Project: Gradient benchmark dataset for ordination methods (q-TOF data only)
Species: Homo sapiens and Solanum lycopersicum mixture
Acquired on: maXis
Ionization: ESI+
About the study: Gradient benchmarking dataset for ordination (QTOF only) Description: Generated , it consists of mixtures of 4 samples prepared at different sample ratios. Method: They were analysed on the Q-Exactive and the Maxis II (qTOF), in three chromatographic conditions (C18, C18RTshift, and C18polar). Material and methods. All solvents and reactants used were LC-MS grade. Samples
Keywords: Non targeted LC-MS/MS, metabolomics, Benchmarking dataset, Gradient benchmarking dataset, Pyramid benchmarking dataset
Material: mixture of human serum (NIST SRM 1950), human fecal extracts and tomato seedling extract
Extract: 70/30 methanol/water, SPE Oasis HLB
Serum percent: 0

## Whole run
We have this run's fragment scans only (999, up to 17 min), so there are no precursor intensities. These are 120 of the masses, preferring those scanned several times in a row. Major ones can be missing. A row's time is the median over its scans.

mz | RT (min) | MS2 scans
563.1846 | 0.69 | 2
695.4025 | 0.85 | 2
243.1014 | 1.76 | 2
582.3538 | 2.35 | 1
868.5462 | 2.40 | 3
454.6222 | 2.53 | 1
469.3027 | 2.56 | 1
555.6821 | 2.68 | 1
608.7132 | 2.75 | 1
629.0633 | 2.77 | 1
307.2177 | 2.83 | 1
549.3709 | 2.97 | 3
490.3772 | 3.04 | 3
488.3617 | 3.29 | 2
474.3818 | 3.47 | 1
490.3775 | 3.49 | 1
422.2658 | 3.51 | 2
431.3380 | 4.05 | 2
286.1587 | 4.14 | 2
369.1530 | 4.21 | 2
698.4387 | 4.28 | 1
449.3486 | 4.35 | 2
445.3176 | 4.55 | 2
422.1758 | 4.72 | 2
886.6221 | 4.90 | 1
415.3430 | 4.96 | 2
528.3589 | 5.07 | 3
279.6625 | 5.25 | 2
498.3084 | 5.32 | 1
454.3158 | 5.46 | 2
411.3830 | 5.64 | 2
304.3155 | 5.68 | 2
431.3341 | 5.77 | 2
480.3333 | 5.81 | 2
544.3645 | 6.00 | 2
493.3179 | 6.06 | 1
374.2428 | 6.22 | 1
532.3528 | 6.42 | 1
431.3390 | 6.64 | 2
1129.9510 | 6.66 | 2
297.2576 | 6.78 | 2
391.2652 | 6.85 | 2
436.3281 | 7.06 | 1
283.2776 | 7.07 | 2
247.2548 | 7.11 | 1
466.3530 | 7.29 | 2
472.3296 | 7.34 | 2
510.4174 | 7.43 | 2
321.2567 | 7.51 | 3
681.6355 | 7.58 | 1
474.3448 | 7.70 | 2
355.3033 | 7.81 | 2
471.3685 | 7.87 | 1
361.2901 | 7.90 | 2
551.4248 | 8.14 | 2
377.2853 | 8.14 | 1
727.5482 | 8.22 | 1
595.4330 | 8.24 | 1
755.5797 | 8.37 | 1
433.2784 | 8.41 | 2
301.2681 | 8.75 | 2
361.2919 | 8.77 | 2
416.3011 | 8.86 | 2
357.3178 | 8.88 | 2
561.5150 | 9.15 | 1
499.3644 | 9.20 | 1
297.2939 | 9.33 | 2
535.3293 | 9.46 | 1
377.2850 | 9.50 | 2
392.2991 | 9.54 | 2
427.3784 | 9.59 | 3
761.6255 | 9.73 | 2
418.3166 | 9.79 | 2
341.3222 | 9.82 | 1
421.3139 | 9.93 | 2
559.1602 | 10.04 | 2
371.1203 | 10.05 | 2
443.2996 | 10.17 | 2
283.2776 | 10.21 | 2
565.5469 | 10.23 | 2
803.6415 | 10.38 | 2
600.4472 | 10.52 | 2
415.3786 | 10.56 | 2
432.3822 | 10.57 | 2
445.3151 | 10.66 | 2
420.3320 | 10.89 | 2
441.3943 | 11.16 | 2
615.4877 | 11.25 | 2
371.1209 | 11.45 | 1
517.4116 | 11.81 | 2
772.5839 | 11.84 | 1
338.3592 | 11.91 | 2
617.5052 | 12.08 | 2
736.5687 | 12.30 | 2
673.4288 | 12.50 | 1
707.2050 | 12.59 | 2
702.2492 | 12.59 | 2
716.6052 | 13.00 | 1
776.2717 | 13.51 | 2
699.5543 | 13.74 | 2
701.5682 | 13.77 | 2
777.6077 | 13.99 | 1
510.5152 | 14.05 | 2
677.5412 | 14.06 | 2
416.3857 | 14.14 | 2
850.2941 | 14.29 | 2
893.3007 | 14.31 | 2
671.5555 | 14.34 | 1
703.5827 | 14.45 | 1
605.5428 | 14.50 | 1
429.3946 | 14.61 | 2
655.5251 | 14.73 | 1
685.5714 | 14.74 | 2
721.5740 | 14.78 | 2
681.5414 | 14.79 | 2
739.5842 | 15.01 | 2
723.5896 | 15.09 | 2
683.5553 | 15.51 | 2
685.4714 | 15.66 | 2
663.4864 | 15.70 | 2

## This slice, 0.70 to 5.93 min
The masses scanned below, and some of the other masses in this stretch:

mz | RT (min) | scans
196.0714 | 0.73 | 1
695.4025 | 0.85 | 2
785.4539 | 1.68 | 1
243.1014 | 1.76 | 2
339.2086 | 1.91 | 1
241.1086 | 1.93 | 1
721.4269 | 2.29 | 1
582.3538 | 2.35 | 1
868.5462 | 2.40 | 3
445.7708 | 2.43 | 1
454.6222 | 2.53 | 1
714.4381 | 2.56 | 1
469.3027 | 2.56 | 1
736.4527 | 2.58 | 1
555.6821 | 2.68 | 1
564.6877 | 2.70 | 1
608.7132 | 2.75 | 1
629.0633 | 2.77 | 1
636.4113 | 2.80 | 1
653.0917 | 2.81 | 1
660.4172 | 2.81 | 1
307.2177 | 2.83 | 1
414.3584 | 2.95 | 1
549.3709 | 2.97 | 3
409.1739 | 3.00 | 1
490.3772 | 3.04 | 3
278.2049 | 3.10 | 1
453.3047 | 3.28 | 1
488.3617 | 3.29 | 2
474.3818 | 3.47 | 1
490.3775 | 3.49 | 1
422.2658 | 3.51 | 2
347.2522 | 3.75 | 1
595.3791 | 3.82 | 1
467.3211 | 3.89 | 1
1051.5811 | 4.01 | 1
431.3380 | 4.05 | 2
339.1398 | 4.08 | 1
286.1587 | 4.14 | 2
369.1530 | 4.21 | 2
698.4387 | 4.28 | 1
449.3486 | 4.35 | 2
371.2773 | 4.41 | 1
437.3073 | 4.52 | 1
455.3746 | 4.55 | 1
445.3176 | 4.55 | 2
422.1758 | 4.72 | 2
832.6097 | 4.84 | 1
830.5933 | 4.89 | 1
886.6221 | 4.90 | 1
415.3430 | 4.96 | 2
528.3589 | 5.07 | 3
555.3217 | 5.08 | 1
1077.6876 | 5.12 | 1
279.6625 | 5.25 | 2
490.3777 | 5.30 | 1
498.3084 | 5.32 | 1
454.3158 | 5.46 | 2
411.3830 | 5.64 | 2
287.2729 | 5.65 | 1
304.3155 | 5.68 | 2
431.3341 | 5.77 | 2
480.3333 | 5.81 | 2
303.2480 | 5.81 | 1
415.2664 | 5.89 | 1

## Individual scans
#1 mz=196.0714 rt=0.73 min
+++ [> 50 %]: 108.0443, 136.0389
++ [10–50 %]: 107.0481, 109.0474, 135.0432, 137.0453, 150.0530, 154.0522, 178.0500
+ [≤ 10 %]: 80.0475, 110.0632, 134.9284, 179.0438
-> Tentative composition C8H10N3O3+.
Candidates for C8H9N3O3 [M+H]+, with the chance of each: NC(=O)NC(=O)c1cc(N)ccc1O (in silico): 13%; not listed: 87%
Assigned peaks: 107.0481 C7H7O+; 108.0443 C6H6NO+; 136.0389 C7H6NO2+; 179.0438 C8H7N2O3+

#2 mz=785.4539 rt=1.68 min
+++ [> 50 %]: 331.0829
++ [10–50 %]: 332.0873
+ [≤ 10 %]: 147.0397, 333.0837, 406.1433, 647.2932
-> Tentative composition C44H65O12+. This scan alone may not settle the call.
Assigned peaks: 331.0829 C17H15O7+; 333.0837 C13H17O10+

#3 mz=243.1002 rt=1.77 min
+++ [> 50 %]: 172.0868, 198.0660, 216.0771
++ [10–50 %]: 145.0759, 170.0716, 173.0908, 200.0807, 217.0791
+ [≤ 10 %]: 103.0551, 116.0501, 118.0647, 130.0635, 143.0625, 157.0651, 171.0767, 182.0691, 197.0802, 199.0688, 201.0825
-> Likely formula C11H10N6O ([M+H]+, ion C11H11N6O+).
Assigned peaks: 145.0759 C9H9N2+; 170.0716 C10H8N3+; 172.0868 C10H10N3+

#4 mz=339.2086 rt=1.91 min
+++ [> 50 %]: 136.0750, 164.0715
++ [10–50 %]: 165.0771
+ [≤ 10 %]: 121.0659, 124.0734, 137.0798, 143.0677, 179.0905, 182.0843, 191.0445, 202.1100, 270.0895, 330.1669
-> Tentative composition C21H27N2O2+. This scan alone may not settle the call.
Assigned peaks: 136.0750 C8H10NO+; 164.0715 C9H10NO2+

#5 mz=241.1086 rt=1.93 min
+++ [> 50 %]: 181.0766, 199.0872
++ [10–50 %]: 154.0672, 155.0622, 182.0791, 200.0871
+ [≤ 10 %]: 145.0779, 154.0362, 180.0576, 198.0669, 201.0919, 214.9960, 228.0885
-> [M+H]+ of C13H12N4O; best candidate, uncertain: 1-methyl-9H-pyrido[3,4-b]indole-3-carbohydrazide, Cc1nc(C(=O)NN)cc2c1[nH]c1ccccc12.
Candidates for C13H12N4O [M+H]+, with the chance of each: 1-methyl-9H-pyrido[3,4-b]indole-3-carbohydrazide, Cc1nc(C(=O)NN)cc2c1[nH]c1ccccc12: 54%; not listed: 46%
Assigned peaks: 155.0622 C10H7N2+; 181.0766 C12H9N2+; 198.0669 C11H8N3O+; 199.0872 C12H11N2O+

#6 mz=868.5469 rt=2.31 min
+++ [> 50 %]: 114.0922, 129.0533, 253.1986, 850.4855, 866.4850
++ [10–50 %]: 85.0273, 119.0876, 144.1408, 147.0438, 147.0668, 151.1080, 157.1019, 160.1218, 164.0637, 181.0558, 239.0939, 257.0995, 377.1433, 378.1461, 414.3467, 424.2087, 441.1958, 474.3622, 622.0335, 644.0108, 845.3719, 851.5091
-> Tentative composition C46H78NO14+.

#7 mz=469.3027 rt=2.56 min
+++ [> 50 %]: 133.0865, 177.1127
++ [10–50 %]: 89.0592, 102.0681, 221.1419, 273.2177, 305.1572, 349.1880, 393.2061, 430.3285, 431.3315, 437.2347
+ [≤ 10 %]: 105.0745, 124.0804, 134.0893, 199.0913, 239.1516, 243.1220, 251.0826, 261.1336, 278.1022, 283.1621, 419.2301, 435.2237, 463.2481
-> Tentative composition C22H45O10+.
Assigned peaks: 89.0592 C4H9O2+; 133.0865 C6H13O3+; 177.1127 C8H17O4+; 243.1220 C12H19O5+

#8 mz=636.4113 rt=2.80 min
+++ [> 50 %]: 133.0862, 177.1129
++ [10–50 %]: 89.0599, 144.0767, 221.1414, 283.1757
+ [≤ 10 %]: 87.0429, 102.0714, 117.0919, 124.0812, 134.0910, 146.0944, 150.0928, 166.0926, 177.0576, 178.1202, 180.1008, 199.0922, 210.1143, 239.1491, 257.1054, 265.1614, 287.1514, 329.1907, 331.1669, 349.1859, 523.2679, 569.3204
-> Likely formula C35H57NO9 ([M+H]+, ion C35H58NO9+). Likely class: Steroids and steroid derivatives. This scan alone may not settle the call.
Candidates for C35H57NO9 [M+H]+, with the chance of each: CC(=O)OC1CC(C)CNC12OC1CC3C4CCC5CC(OC6OC(CO)C(O)C(O)C6O)CCC5(C)C4CCC3(C)C1C2C (in silico): 15%; not listed: 85%
Assigned peaks: 87.0429 C4H7O2+; 117.0919 C6H13O2+; 150.0928 C9H12NO+; 180.1008 C10H14NO2+; 210.1143 C11H16NO3+; 239.1491 C10H23O6+; 283.1757 C12H27O7+; 329.1907 C24H25O+; 331.1669 C23H23O2+; 349.1859 C16H29O8+

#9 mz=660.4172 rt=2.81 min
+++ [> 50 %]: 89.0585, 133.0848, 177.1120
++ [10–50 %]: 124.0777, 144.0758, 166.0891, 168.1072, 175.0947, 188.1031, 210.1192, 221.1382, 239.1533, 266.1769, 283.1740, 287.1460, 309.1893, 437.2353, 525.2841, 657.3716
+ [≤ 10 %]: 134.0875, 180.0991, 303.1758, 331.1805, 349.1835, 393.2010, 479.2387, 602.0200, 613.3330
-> Tentative composition C30H62NO14+.
Assigned peaks: 89.0585 C4H9O2+; 133.0848 C6H13O3+; 175.0947 C8H15O4+; 177.1120 C8H17O4+; 221.1382 C10H21O5+; 266.1769 C15H24NO3+; 283.1740 C12H27O7+; 303.1758 C22H23O+; 309.1893 C14H29O7+; 479.2387 C18H39O14+

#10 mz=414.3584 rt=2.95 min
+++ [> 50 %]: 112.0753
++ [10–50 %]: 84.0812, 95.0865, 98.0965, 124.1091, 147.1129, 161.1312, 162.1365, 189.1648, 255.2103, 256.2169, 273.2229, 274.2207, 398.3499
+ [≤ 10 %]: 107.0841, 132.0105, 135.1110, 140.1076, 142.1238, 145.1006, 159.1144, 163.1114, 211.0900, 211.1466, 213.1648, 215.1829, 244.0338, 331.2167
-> Tentative composition C24H48NO4+.
Assigned peaks: 84.0812 C5H10N+; 95.0865 C7H11+; 98.0965 C6H12N+; 107.0841 C8H11+; 112.0753 C6H10NO+; 140.1076 C8H14NO+; 142.1238 C8H16NO+; 145.1006 C11H13+; 161.1312 C12H17+; 163.1114 C11H15O+; 189.1648 C14H21+; 211.1466 C16H19+; 213.1648 C16H21+

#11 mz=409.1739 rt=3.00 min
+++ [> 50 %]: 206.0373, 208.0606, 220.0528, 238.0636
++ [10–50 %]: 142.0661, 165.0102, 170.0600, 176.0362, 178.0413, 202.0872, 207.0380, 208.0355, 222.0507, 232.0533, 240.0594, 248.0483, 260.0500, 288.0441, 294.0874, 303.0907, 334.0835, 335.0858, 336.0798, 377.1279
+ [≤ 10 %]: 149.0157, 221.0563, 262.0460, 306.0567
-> Likely metal adduct ion.

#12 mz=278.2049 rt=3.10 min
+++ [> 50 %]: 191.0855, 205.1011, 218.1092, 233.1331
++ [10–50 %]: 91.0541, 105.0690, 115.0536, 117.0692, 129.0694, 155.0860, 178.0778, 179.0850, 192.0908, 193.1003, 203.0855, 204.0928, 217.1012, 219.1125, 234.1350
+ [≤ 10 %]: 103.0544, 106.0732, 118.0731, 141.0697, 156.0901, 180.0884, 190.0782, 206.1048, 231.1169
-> Likely calcium adduct ion: CaC12H32NO3+.

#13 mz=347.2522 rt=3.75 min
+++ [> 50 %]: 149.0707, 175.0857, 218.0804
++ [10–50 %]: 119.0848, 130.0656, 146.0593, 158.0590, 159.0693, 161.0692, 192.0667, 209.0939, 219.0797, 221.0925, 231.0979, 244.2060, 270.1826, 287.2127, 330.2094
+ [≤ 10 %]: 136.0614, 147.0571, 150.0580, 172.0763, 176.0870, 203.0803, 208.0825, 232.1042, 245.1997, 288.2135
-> Likely calcium adduct ion: CaC15H37N3O3+.

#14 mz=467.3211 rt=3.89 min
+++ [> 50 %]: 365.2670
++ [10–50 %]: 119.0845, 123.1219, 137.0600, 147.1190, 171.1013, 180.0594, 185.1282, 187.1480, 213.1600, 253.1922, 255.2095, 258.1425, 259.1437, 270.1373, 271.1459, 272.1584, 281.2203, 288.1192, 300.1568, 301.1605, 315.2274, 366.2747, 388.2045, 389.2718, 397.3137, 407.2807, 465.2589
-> [M+H]+ of C26H43NO6; a weak lead is glycocholic acid, CC(CCC(=O)NCC(=O)O)C1CCC2C3C(O)CC4CC(O)CCC4(C)C3CC(O)C12C or something close to it. The selected precursor is its M+1 isotope peak.

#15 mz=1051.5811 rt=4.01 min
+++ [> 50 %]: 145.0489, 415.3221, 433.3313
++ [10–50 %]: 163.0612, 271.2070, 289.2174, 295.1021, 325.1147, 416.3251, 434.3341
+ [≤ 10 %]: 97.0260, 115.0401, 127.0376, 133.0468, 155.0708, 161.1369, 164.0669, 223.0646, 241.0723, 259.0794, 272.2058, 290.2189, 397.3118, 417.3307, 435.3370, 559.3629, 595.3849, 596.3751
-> [M+NH4]+ of C50H83NO21; a weak lead is Tomatine, CC1CCC2(NC1)OC1CC3C4CCC5CC(OC6OC(CO)C(OC7OC(CO)C(O)C(OC8OCC(O)C(O)C8O)C7OC7OC(CO)C(O)C(O)C7O)C(O)C6O)CCC5(C)C4CCC3(C)C1C2C or something close to it.
Assigned peaks: 115.0401 C5H7O3+; 127.0376 C6H7O3+; 145.0489 C6H9O4+; 155.0708 C8H11O3+; 163.0612 C6H11O5+; 241.0723 C11H13O6+; 271.2070 C19H27O+; 289.2174 C19H29O2+; 295.1021 C11H19O9+; 397.3118 C27H41O2+; 415.3221 C27H43O3+; 596.3751 C32H54NO9+

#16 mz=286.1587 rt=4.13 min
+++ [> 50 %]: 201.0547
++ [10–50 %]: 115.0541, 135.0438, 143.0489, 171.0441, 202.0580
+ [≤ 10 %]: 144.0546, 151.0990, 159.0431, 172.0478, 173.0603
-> Tentative composition C16H20N3O2+.
Assigned peaks: 115.0541 C9H7+; 135.0438 C8H7O2+; 143.0489 C10H7O+; 159.0431 C10H7O2+; 171.0441 C11H7O2+; 173.0603 C11H9O2+

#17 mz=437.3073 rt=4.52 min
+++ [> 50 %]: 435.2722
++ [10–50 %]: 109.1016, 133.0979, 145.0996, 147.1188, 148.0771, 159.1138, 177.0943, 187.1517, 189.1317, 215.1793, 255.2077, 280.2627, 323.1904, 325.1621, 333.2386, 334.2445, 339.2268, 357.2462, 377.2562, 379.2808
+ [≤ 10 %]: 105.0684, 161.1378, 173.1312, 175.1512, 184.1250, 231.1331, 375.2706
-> Tentative composition C27H42NaO3+. This ion alone may not settle the call.

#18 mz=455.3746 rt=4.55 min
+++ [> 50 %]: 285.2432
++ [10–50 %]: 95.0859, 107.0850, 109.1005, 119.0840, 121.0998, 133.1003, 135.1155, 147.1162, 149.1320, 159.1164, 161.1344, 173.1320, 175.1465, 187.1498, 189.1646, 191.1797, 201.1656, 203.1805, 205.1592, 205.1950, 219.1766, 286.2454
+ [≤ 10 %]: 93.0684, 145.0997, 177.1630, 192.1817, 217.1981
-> Tentative composition C27H51O5+.
Assigned peaks: 93.0684 C7H9+; 95.0859 C7H11+; 107.0850 C8H11+; 109.1005 C8H13+; 119.0840 C9H11+; 121.0998 C9H13+; 133.1003 C10H13+; 135.1155 C10H15+; 145.0997 C11H13+; 147.1162 C11H15+; 149.1320 C11H17+; 159.1164 C12H15+; 173.1320 C13H17+; 175.1465 C13H19+; 177.1630 C13H21+; 187.1498 C14H19+; 189.1646 C14H21+; 191.1797 C14H23+; 201.1656 C15H21+; 203.1805 C15H23+; 205.1592 C14H21O+; 205.1950 C15H25+; 219.1766 C15H23O+; 285.2432 C17H33O3+

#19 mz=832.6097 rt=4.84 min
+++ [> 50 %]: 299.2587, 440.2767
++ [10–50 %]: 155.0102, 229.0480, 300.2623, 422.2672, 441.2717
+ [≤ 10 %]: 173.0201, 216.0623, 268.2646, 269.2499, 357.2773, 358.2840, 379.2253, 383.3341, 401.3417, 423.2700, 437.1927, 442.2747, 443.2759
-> Tentative composition C45H87NO10P+.
Assigned peaks: 155.0102 C3H8O5P+; 173.0201 C3H10O6P+; 216.0623 C5H15NO6P+; 268.2646 C17H34NO+; 299.2587 C18H35O3+; 357.2773 C24H37O2+; 401.3417 C27H45O2+

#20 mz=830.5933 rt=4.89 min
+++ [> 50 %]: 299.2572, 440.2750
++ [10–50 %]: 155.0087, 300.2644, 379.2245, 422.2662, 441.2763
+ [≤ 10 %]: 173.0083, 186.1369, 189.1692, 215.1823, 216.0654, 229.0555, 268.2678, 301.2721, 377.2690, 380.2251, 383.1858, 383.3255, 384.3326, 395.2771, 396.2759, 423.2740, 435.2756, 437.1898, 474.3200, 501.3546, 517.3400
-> Tentative composition C45H85NO10P+.
Assigned peaks: 155.0087 C3H8O5P+; 299.2572 C18H35O3+; 301.2721 C18H37O3+; 423.2740 C24H39O6+

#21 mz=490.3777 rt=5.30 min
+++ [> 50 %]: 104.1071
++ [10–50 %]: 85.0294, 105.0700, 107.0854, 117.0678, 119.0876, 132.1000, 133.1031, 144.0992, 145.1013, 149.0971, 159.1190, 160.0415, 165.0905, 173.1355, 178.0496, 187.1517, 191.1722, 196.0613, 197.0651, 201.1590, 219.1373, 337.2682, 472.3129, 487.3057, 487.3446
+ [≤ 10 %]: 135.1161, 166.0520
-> [M+H]+ of C26H51NO7; a weak lead is LDGCC 16:0, CCCCCCCCCCCCCCCC(=O)OCC(O)COC(OCC[N+](C)(C)C)C(=O)[O-] or something close to it. This scan alone may not settle the call.
Candidates, with the chance of each: LDGCC 16:0, CCCCCCCCCCCCCCCC(=O)OCC(O)COC(OCC[N+](C)(C)C)C(=O)[O-] as [M+H]+: 9%; LDGCC 16:0, CCCCCCCCCCCCCCCC(=O)OCC(O)COC(OCC[N+](C)(C)C)C(=O)O as [M]+: 3%; not listed: 88%
Assigned peaks: 85.0294 C4H5O2+; 104.1071 C5H14NO+; 105.0700 C8H9+; 107.0854 C8H11+; 132.1000 C6H14NO2+; 135.1161 C10H15+; 145.1013 C11H13+; 149.0971 C10H13O+; 165.0905 C10H13O2+; 178.0496 C9H8NO3+; 196.0613 C9H10NO4+; 219.1373 C14H19O2+

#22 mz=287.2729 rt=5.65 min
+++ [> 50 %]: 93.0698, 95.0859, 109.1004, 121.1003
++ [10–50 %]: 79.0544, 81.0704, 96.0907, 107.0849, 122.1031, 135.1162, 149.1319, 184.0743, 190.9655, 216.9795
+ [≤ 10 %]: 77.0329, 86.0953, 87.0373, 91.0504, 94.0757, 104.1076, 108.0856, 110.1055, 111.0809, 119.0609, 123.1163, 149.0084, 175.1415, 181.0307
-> Tentative composition C21H35+.
Assigned peaks: 79.0544 C6H7+; 81.0704 C6H9+; 93.0698 C7H9+; 95.0859 C7H11+; 107.0849 C8H11+; 109.1004 C8H13+; 121.1003 C9H13+; 123.1163 C9H15+; 135.1162 C10H15+; 149.1319 C11H17+

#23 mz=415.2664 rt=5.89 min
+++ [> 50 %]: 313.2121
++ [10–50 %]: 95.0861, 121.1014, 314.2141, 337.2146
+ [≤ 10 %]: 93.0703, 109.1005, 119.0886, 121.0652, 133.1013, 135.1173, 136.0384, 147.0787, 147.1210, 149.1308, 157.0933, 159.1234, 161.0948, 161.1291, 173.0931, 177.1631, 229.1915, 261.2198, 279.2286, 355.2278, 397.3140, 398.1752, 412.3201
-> Tentative composition C21H36N4NaO3+. This ion alone may not settle the call.
Assigned peaks: 93.0703 C7H9+; 95.0861 C7H11+; 121.0652 C8H9O+; 121.1014 C9H13+; 133.1013 C10H13+; 135.1173 C10H15+; 157.0933 C5H14N2NaO2+; 159.1234 C6H15N4O+; 313.2121 C19H30NaO2+

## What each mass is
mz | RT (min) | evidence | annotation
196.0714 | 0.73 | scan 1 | tentatively C8H10N3O3+
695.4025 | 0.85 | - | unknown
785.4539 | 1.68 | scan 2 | tentatively C44H65O12+
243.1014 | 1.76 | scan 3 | probably C11H10N6O [M+H]+
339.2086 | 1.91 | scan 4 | tentatively C21H27N2O2+
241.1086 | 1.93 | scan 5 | tentatively 1-methyl-9H-pyrido[3,4-b]indole-3-carbohydrazide, C13H12N4O [M+H]+
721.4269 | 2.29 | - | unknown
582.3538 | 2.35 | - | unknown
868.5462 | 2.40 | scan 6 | tentatively C46H78NO14+
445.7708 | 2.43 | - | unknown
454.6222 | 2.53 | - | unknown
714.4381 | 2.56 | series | likely a PEG-type polymer or detergent, one of a series 44.026 Da apart in neutral mass
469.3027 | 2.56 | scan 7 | tentatively C22H45O10+
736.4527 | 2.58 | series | likely a PEG-type polymer or detergent, one of a series 44.026 Da apart in neutral mass
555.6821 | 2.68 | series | likely a PEG-type polymer or detergent, one of a series 44.026 Da apart in neutral mass
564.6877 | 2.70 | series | likely a PEG-type polymer or detergent, one of a series 44.026 Da apart in neutral mass
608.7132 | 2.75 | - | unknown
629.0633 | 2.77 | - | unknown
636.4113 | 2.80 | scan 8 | probably C35H57NO9 [M+H]+
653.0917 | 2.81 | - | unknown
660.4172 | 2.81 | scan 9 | tentatively C30H62NO14+
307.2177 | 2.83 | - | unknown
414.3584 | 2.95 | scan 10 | tentatively C24H48NO4+
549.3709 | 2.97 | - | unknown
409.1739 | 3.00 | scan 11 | probably a metal adduct ion
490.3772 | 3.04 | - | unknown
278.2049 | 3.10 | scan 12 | probably a calcium adduct ion
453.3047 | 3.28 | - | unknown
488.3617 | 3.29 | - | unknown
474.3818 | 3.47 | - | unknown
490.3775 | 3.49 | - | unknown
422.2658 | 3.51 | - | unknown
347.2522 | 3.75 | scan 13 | probably a calcium adduct ion
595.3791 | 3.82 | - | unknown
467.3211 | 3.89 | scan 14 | perhaps an isotope peak of C26H44NO6+
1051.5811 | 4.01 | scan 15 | tentatively Tomatine or an isomer, C50H83NO21 [M+NH4]+
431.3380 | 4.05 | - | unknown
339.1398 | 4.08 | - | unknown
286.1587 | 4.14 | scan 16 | tentatively C16H20N3O2+
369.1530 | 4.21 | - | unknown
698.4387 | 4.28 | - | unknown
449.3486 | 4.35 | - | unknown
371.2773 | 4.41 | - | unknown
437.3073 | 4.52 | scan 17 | tentatively C27H42NaO3+
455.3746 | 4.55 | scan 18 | tentatively C27H51O5+
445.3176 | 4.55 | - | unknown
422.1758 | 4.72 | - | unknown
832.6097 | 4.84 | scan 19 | tentatively C45H87NO10P+
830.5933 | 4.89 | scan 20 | tentatively C45H85NO10P+
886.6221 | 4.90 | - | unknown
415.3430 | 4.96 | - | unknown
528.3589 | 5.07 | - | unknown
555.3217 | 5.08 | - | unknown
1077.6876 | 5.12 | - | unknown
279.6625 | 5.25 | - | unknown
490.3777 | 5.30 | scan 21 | tentatively LDGCC 16:0 or an isomer, C26H51NO7 [M+H]+
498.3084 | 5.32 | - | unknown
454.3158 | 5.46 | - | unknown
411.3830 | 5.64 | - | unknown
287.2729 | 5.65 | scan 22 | tentatively C21H35+
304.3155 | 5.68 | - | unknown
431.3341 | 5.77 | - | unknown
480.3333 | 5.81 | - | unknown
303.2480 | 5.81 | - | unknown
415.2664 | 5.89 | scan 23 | tentatively C21H36N4NaO3+